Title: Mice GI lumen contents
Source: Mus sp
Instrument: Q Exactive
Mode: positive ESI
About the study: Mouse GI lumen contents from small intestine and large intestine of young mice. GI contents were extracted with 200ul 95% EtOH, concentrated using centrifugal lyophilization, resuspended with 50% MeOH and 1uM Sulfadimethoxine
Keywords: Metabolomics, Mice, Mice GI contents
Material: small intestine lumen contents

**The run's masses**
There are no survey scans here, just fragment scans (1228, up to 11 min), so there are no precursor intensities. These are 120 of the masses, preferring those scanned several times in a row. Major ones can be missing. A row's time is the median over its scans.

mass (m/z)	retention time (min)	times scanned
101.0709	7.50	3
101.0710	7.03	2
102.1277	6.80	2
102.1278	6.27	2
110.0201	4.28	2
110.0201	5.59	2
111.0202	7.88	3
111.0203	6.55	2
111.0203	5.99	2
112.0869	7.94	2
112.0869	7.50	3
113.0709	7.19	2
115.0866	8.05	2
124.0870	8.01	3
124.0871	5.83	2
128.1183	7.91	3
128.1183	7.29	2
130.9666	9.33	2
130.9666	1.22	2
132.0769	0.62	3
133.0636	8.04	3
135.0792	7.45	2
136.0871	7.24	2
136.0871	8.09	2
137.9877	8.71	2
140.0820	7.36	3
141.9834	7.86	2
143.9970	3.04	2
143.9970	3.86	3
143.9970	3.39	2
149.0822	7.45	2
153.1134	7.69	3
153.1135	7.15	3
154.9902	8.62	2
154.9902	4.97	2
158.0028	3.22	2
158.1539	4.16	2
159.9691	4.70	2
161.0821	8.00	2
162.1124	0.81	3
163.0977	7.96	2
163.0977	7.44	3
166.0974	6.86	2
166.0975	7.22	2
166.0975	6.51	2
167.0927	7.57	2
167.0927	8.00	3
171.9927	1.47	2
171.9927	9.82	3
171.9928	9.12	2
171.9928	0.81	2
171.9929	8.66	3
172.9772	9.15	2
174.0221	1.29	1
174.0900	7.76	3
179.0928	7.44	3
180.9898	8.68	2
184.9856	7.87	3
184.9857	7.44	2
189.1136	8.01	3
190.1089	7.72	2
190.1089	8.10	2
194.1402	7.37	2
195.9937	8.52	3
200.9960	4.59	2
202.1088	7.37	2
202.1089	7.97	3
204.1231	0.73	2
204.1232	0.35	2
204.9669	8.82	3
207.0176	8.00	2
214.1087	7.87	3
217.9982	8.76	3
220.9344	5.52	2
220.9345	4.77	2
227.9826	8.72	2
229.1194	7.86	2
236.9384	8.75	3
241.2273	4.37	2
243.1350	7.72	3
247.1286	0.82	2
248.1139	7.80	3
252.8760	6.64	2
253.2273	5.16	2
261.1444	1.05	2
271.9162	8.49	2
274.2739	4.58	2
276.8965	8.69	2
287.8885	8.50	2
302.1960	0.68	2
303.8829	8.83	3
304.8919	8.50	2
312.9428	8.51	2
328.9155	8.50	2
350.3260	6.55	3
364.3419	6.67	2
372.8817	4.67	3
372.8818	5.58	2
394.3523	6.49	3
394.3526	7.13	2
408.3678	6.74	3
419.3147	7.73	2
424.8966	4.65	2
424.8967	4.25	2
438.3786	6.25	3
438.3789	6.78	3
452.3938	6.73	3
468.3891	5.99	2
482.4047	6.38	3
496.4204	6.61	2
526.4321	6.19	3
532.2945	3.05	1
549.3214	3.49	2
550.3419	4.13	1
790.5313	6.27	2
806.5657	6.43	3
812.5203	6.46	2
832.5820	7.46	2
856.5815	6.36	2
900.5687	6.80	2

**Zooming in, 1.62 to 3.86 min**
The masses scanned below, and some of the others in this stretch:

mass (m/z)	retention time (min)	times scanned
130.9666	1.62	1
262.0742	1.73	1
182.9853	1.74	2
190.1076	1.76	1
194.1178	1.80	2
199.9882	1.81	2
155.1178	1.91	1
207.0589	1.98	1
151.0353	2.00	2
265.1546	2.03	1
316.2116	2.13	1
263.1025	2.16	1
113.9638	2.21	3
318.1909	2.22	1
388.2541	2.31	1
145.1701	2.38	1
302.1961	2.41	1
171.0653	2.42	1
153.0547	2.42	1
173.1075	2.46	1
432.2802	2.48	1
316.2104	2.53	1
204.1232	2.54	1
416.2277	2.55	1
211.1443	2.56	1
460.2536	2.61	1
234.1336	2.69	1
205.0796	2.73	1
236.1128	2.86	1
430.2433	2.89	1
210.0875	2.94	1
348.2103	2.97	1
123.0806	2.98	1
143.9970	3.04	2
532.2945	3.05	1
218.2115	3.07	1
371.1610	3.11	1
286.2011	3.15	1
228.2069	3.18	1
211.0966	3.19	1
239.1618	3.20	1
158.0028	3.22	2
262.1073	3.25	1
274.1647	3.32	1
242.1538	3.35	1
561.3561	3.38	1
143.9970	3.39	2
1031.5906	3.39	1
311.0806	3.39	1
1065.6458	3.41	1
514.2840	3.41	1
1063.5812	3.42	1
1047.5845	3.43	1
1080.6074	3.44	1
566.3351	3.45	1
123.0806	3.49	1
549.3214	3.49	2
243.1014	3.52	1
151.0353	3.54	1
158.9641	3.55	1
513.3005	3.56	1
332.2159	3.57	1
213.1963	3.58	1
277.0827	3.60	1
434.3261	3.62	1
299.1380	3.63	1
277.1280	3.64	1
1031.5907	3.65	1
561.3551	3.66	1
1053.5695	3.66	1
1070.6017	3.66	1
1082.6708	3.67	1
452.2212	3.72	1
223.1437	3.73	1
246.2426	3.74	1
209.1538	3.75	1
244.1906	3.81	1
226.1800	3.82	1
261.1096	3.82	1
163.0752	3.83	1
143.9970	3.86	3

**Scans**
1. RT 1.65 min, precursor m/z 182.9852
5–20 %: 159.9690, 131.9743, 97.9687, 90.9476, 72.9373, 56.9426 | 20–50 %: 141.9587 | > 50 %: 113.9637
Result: Reads as inorganic or metal-containing ion. Confidence 0.80.

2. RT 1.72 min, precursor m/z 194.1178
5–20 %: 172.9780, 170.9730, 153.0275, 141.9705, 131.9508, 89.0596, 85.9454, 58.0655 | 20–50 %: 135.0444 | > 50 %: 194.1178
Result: Composition C11H16NO2+; not identified further. A better scan would help confirm this.

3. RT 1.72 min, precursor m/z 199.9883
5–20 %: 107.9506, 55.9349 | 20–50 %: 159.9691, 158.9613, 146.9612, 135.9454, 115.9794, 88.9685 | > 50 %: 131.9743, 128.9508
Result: Reads as inorganic or metal-containing ion. Confidence 0.80.

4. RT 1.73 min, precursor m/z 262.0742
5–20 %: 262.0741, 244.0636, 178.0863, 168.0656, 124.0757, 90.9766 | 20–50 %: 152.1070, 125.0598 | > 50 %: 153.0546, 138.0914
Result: Ion C10H16NO5S+, likely [M+H]+ of C10H15NO5S; structure open. Confidence 0.92.
Peaks: 262.0741 = precursor; 244.0636 = C10H14NO4S+ loss of H2O; 178.0863 = C10H12NO2+; 168.0656 = C8H10NO3+ loss of C2H6O2S; 153.0546 = C8H9O3+; 152.1070 = C9H14NO+; 138.0914 = C8H12NO+; 125.0598 = C7H9O2+; 124.0757 = C7H10NO+

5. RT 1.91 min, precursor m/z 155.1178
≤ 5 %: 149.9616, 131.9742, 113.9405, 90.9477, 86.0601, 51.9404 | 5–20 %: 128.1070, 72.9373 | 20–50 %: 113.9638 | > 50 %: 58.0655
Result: Ion C8H15N2O+, likely [M+H]+ of C8H14N2O; structure open. Confidence 0.80.
Peaks: 128.1070 = C7H14NO+ loss of HCN; 86.0601 = C4H8NO+ loss of C4H7N; 58.0655 = C3H8N+ loss of C5H7NO
Candidates for C8H14N2O [M+H]+, with the chance of each: 9% N-(2-cyanopropan-2-yl)-2-methylpropanamide, CC(C)C(=O)NC(C)(C)C#N; 7% N-(1-cyanopropyl)butanamide, CCCC(=O)NC(C#N)CC; 6% N-(1-cyanopropyl)-2-methylpropanamide, CCC(C#N)NC(=O)C(C)C; 78% something else

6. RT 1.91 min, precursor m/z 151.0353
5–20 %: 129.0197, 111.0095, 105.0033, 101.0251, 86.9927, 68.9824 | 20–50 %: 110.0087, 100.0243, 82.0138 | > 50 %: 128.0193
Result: Likely magnesium adduct ion: MgC5H7N2O2+. Confidence 0.79.

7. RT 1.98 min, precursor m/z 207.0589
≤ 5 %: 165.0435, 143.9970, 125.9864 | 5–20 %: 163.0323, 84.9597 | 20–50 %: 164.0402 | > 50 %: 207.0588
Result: Ion formula probably C10H11N2OS+. The call may need more than this one scan. Confidence 0.81.
Peaks: 207.0588 = precursor; 164.0402 = C8H8N2S+•; 163.0323 = C8H7N2S+ loss of C2H4O

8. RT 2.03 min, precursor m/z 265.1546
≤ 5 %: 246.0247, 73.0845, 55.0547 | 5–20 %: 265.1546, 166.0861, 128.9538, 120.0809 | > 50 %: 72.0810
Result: [M+H]+ of C14H20N2O3; probably Valylphenylalanine, CC(C)C(N)C(=O)NC(Cc1ccccc1)C(=O)O or a near isomer. Confidence 0.76. Likely class: Carboxylic acids and derivatives.
Peaks: 265.1546 = precursor; 166.0861 = C9H12NO2+ loss of C5H9NO; 120.0809 = C8H10N+; 72.0810 = C4H10N+; 55.0547 = C4H7+

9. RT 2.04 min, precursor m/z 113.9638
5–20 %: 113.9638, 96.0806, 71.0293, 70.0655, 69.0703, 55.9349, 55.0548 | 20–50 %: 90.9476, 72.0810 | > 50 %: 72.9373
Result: Likely iron adduct ion: FeC2H4NO+. Confidence 0.97.

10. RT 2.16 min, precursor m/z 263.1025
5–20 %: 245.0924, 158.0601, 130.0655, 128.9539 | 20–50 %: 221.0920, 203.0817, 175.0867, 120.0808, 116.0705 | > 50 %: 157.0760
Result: Ion C13H15N2O4+, likely [M+H]+ of C13H14N2O4; structure open. Confidence 0.96. Likely class: Indoles and derivatives.
Peaks: 245.0924 = C13H13N2O3+ loss of H2O; 221.0920 = C11H13N2O3+ loss of C2H2O; 203.0817 = C11H11N2O2+ loss of C2H4O2; 175.0867 = C10H11N2O+ loss of C3H4O3; 158.0601 = C10H8NO+; 157.0760 = C10H9N2+; 130.0655 = C9H8N+; 120.0808 = C8H10N+; 116.0705 = C5H10NO2+
Candidates for C13H14N2O4 [M+H]+, with the chance of each: 40% CC(=O)N1C(C(=O)O)CC2(O)c3ccccc3NC12; 16% 2-acetamido-3-(2-oxo-1,3-dihydroindol-3-yl)propanoic acid, CC(=O)NC(CC1C(=O)Nc2ccccc21)C(=O)O; 44% something else

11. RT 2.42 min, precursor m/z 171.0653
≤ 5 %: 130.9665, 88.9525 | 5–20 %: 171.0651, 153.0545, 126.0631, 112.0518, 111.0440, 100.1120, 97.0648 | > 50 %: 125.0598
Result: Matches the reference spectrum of Penicillic acid. Formula C8H10O4, ion [M+H]+, structure C=C(C)C(=O)C(=CC(=O)O)OC. Class: Keto acids and derivatives.
Peaks: 171.0651 = precursor; 153.0545 = C8H9O3+ loss of H2O; 125.0598 = C7H9O2+ loss of CH2O2; 111.0440 = C6H7O2+ loss of C2H4O2; 97.0648 = C6H9O+ loss of C2H2O3

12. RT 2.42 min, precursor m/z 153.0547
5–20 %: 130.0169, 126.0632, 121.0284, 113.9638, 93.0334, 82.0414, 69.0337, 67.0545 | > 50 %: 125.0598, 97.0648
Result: Elutes with scan 11, and the two masses fit one molecule, C8H10O4, as [M+H]+ there and [M+H-H2O]+ here. So this ion is probably C8H9O3+.
Peaks: 125.0598 = C7H9O2+ loss of CO; 121.0284 = C7H5O2+ loss of CH4O; 97.0648 = C6H9O+ loss of C2O2; 93.0334 = C6H5O+ loss of C2H4O2; 69.0337 = C4H5O+ loss of C4H4O2; 67.0545 = C5H7+ loss of C3H2O3

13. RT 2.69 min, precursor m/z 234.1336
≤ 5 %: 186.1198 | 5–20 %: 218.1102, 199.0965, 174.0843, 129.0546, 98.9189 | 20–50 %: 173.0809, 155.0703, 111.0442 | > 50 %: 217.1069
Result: Composition C10H20NO5+; not identified further. Confidence 1.00.
Peaks: 217.1069 = C10H17O5+ loss of NH3; 199.0965 = C10H15O4+ loss of H2O + NH3; 173.0809 = C8H13O4+ loss of C2H7NO; 155.0703 = C8H11O3+; 129.0546 = C6H9O3+; 111.0442 = C6H7O2+

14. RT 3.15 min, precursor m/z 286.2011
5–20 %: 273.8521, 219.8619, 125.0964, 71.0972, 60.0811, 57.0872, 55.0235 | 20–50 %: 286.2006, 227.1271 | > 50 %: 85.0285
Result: [M+H]+ of CAR 8:1, C15H27NO4 (rule-based lipid annotation). The chain is known only by its carbons and double bonds.
Peaks: 286.2006 = precursor; 227.1271 = C12H19O4+ loss of C3H9N; 125.0964 = C8H13O+; 85.0285 = C4H5O2+; 60.0811 = C3H10N+

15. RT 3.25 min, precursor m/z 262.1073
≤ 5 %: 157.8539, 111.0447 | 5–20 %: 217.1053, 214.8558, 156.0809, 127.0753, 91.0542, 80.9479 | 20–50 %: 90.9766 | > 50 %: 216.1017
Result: Composition C14H16NO4+; not identified further. Confidence 0.99.
Peaks: 216.1017 = C13H14NO2+ loss of CH2O2; 156.0809 = C11H10N+; 127.0753 = C7H11O2+; 111.0447 = C6H7O2+; 91.0542 = C7H7+

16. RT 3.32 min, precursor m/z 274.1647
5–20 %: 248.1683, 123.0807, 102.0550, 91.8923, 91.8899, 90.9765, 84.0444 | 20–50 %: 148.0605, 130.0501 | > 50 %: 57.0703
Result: Ion C13H24NO5+, likely [M+H]+ of C13H23NO5; structure open. Confidence 0.96. Likely class: Carboxylic acids and derivatives.
Peaks: 148.0605 = C5H10NO4+; 130.0501 = C5H8NO3+; 123.0807 = C8H11O+; 102.0550 = C4H8NO2+; 84.0444 = C4H6NO+; 57.0703 = C4H9+
Candidates for C13H23NO5 [M+H]+, with the chance of each: 23% 2-(2-propylpentanoylamino)pentanedioic acid, CCCC(CCC)C(=O)NC(CCC(=O)O)C(=O)O; 6% 2-(2-ethylhexanoylamino)pentanedioic acid, CCCCC(CC)C(=O)NC(CCC(=O)O)C(=O)O; 4% Glu-C8:0, CCCCCCCC(=O)NC(CCC(=O)O)C(=O)O; 67% something else

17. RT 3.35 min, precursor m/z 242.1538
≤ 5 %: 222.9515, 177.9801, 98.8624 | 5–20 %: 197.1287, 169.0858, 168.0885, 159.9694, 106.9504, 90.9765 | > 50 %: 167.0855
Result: Composition C16H20NO+; not identified further. Confidence 0.99.
Peaks: 167.0855 = C13H11+ loss of C3H9NO

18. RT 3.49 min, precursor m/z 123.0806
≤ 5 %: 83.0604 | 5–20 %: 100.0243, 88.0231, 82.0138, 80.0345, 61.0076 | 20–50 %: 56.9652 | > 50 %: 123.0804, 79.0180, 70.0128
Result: Ion C8H11O+, likely [M+H]+ of C8H10O; structure open.

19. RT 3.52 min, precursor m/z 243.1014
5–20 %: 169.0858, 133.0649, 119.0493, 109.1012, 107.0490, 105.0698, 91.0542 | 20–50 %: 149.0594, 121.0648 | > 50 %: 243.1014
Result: Composition C15H15O3+; not identified further. A better scan would help confirm this. Confidence 0.93.
Peaks: 243.1014 = precursor; 149.0594 = C9H9O2+ loss of C6H6O; 133.0649 = C9H9O+; 121.0648 = C8H9O+; 119.0493 = C8H7O+; 107.0490 = C7H7O+; 105.0698 = C8H9+; 91.0542 = C7H7+

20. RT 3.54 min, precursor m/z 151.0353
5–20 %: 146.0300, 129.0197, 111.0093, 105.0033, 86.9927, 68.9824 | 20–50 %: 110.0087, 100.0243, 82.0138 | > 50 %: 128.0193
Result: Likely magnesium adduct ion: MgC5H7N2O2+. Confidence 0.79.

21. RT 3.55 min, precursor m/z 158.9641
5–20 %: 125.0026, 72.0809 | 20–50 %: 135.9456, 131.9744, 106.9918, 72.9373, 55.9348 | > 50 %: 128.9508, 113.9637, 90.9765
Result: Reads as salt cluster ion. A better scan would help confirm this. Confidence 0.78.

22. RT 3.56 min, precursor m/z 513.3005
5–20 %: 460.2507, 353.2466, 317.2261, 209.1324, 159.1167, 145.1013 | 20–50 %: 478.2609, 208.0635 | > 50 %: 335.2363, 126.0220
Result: Ion formula probably C26H45N2O6S+. Another ion of the same compound would help confirm this. Confidence 0.78.
Peaks: 478.2609 = C26H40NO5S+ loss of H2O + NH3; 460.2507 = C26H38NO4S+ loss of 2 H2O + NH3; 208.0635 = C7H14NO4S+; 159.1167 = C12H15+; 145.1013 = C11H13+; 126.0220 = C2H8NO3S+

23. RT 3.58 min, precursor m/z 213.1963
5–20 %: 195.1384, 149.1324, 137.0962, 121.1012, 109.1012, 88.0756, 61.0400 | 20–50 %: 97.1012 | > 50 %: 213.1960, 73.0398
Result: Ion C12H25N2O+, likely [M+H]+ of C12H24N2O; structure open. Confidence 0.85.
Peaks: 213.1960 = precursor; 149.1324 = C11H17+; 121.1012 = C9H13+; 109.1012 = C8H13+; 97.1012 = C7H13+; 88.0756 = C4H10NO+; 73.0398 = C2H5N2O+

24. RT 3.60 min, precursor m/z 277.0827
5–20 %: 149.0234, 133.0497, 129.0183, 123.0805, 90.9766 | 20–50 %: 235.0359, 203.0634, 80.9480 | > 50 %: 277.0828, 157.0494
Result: Mass differences fit C3H6 to 235.0359. Fragments with one fitting formula: 157.0494 C7H9O4+, 133.0497 C5H9O4+, 129.0183 C5H5O4+, 123.0805 C8H11O+.

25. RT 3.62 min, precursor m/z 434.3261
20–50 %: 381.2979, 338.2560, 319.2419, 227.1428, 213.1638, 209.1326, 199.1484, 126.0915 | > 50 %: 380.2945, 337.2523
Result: Tentatively CC(CCC(=O)OCCN)C1CCC2C3C(O)CC4CC(O)CCC4(C)C3CC(O)C12C (C26H45NO5, [M+H-H2O]+). Confidence 0.68. Likely class: Steroids and steroid derivatives.
Peaks: 380.2945 = C26H38NO+ loss of 3 H2O; 337.2523 = C24H33O+; 319.2419 = C24H31+; 227.1428 = C16H19O+; 213.1638 = C16H21+; 209.1326 = C16H17+; 199.1484 = C15H19+; 126.0915 = C7H12NO+
Candidates for C26H45NO5 [M+H-H2O]+, with the chance of each: 68% CC(CCC(=O)OCCN)C1CCC2C3C(O)CC4CC(O)CCC4(C)C3CC(O)C12C; 32% something else

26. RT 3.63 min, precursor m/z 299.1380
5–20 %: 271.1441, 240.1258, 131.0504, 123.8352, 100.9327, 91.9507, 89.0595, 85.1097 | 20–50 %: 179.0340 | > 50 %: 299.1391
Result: Ion formula probably C17H19N2O3+. A better scan would help confirm this.

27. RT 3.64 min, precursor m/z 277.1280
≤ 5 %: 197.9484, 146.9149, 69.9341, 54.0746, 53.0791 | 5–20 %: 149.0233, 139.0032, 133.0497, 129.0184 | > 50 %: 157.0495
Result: [M+H]+ of C12H20O7, probably Triethyl citrate, CCOC(=O)CC(O)(CC(=O)OCC)C(=O)OCC. Confidence 0.90. Likely class: Carboxylic acids and derivatives.
Peaks: 157.0495 = C7H9O4+; 149.0233 = C8H5O3+; 133.0497 = C5H9O4+; 129.0184 = C5H5O4+
Candidates for C12H20O7 [M+H]+, with the chance of each: 90% Triethyl citrate, CCOC(=O)CC(O)(CC(=O)OCC)C(=O)OCC; 10% something else

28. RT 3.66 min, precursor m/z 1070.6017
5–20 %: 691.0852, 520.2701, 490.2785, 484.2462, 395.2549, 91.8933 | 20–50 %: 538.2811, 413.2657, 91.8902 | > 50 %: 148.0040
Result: Composition C52H93N3NaO14S2+; not identified further. Another ion of the same compound would help confirm this. Confidence 0.93.
Peaks: 148.0040 = C2H7NNaO3S+

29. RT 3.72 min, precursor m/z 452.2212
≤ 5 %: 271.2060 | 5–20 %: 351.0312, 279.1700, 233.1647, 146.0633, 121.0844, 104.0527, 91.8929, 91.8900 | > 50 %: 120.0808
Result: Fragments with one fitting formula: 120.0808 C8H10N+. Commonly read as 120.0808 (phenylalanine immonium), though other structures fit. Tentative formulas, best first: C22H34N3O5S+, score 0.43.

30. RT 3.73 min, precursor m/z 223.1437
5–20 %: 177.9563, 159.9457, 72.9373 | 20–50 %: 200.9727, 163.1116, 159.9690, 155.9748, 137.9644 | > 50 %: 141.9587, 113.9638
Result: Ion formula probably C12H19N2O2+. Much of the strong signal is not assigned to this ion.

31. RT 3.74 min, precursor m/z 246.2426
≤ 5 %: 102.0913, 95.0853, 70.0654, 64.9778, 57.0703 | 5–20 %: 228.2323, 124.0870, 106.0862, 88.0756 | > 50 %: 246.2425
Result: Composition C14H32NO2+; not identified further. Confidence 1.00. Likely class: Fatty Acyls.
Peaks: 246.2425 = precursor; 228.2323 = C14H30NO+ loss of H2O; 95.0853 = C7H11+; 57.0703 = C4H9+

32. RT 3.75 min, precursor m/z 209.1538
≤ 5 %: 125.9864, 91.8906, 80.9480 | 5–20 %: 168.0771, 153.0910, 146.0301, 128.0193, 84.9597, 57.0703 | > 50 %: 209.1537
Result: Composition C13H21O2+; not identified further. A better scan would help confirm this.

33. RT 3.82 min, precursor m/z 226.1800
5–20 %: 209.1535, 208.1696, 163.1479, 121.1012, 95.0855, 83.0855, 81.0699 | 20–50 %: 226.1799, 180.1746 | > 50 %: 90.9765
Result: Ion formula probably C13H24NO2+. Confidence 0.88.
Peaks: 226.1799 = precursor; 209.1535 = C13H21O2+ loss of NH3; 208.1696 = C13H22NO+ loss of H2O; 180.1746 = C12H22N+ loss of CH2O2; 163.1479 = C12H19+ loss of CH5NO2; 121.1012 = C9H13+; 95.0855 = C7H11+; 83.0855 = C6H11+; 81.0699 = C6H9+

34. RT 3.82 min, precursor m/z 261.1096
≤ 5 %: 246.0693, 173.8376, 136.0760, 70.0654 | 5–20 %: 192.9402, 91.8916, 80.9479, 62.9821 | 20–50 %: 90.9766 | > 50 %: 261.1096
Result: Reads as inorganic or metal-containing ion. Confidence 0.80.

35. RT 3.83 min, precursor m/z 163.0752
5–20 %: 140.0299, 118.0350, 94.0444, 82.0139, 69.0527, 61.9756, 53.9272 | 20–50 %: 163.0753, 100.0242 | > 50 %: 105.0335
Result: Ion C10H11O2+, likely [M+H]+ of C10H10O2; structure open. Confidence 0.86.
Peaks: 163.0753 = precursor; 105.0335 = C7H5O+ loss of C3H6O
Candidates for C10H10O2 [M+H]+, with the chance of each: 16% 3-methyl-2,4-benzodioxepine, CC1OC=c2ccccc2=CO1; 14% Benzoylacetone, CC(=O)CC(=O)c1ccccc1; 12% Allyl benzoate, C=CCOC(=O)c1ccccc1; 58% something else

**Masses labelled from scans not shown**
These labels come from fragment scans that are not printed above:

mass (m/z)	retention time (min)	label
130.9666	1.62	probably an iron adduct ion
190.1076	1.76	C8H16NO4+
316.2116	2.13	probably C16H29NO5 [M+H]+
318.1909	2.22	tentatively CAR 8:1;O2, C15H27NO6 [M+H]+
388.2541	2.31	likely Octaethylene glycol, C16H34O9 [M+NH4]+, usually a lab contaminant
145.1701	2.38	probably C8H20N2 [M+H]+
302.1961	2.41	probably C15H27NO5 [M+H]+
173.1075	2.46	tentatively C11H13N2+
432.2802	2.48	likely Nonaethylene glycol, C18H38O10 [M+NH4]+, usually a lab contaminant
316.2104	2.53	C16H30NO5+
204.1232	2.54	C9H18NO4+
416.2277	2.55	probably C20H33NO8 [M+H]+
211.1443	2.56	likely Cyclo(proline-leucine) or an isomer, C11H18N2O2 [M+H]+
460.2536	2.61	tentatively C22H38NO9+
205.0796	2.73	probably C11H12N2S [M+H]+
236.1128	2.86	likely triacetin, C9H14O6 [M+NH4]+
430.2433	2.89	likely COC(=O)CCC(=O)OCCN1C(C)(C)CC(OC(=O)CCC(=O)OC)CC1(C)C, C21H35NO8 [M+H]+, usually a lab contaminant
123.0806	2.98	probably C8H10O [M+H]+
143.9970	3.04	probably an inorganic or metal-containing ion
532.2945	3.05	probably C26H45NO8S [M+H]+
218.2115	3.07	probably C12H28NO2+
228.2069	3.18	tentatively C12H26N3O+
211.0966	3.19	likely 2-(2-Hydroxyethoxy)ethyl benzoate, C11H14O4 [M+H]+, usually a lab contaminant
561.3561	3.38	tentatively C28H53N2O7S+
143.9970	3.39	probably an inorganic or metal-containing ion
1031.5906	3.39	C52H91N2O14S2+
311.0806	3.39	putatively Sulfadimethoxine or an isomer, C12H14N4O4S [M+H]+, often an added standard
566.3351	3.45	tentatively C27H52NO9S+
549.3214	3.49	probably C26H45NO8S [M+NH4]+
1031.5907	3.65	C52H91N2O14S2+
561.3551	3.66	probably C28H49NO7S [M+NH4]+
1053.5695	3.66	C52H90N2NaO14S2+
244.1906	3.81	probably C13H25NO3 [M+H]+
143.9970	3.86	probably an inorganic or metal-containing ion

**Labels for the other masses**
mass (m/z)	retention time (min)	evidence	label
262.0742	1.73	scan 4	probably C10H15NO5S [M+H]+
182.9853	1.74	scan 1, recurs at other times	probably an inorganic or metal-containing ion (perhaps background, or a peak's tail)
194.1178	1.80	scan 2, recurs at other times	probably C11H16NO2+ (perhaps background, or a peak's tail)
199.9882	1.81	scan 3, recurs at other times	probably an inorganic or metal-containing ion (perhaps background, or a peak's tail)
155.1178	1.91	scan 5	probably C8H14N2O [M+H]+
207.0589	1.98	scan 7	tentatively C10H11N2OS+
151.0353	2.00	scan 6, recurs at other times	probably a magnesium adduct ion (perhaps background, or a peak's tail)
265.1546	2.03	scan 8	likely Valylphenylalanine or an isomer, C14H20N2O3 [M+H]+
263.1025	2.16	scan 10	probably C13H14N2O4 [M+H]+
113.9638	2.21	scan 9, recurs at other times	probably an iron adduct ion (perhaps background, or a peak's tail)
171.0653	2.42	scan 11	putatively Penicillic acid, C8H10O4 [M+H]+
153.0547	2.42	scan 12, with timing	probably [M+H-H2O]+ of the molecule that gives 171.0653 (putatively Penicillic acid)
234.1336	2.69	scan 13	C10H20NO5+
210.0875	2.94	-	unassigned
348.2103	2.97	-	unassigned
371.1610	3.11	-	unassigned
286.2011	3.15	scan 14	CAR 8:1, C15H27NO4 [M+H]+
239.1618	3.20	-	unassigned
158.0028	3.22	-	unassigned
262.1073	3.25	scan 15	C14H16NO4+
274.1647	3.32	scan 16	probably C13H23NO5 [M+H]+
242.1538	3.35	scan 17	C16H20NO+
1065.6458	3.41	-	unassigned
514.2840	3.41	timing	probably [M+H-H2O]+ of the molecule that gives 549.3214 (C26H45NO8S)
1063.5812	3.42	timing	probably [2M+H]+ of the molecule that gives 549.3214 (C26H45NO8S)
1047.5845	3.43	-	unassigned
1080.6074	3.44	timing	probably [2M+NH4]+ of the molecule that gives 549.3214 (C26H45NO8S)
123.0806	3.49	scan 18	probably C8H10O [M+H]+
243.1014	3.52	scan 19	probably C15H15O3+
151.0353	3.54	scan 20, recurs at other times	probably a magnesium adduct ion (perhaps background, or a peak's tail)
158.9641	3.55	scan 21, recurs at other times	probably a salt cluster ion (perhaps background, or a peak's tail)
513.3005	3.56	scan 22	tentatively C26H45N2O6S+
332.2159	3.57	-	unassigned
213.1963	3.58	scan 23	probably C12H24N2O [M+H]+
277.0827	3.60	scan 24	unassigned
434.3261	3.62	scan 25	tentatively CC(CCC(=O)OCCN)C1CCC2C3C(O)CC4CC(O)CCC4(C)C3CC(O)C12C, C26H45NO5 [M+H-H2O]+
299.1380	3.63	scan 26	tentatively C17H19N2O3+
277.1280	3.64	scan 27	likely Triethyl citrate, C12H20O7 [M+H]+, usually a lab contaminant
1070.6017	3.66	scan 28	probably C52H93N3NaO14S2+
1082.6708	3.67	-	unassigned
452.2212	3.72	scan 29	unassigned
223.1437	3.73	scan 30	tentatively C12H19N2O2+ (the spectrum may be mixed)
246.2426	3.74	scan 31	C14H32NO2+
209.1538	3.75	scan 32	probably C13H21O2+
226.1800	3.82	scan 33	tentatively C13H24NO2+
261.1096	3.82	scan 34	probably an inorganic or metal-containing ion
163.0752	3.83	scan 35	probably C10H10O2 [M+H]+

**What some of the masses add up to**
- At 2.42 min, 2 masses probably come from one molecule, putatively Penicillic acid (C8H10O4): 171.0653 [M+H]+ and 153.0547 [M+H-H2O]+.
- At 3.49 min, 4 masses probably come from one molecule, C26H45NO8S: 549.3214 [M+NH4]+, 514.2840 [M+H-H2O]+, 1063.5812 [2M+H]+ and 1080.6074 [2M+NH4]+.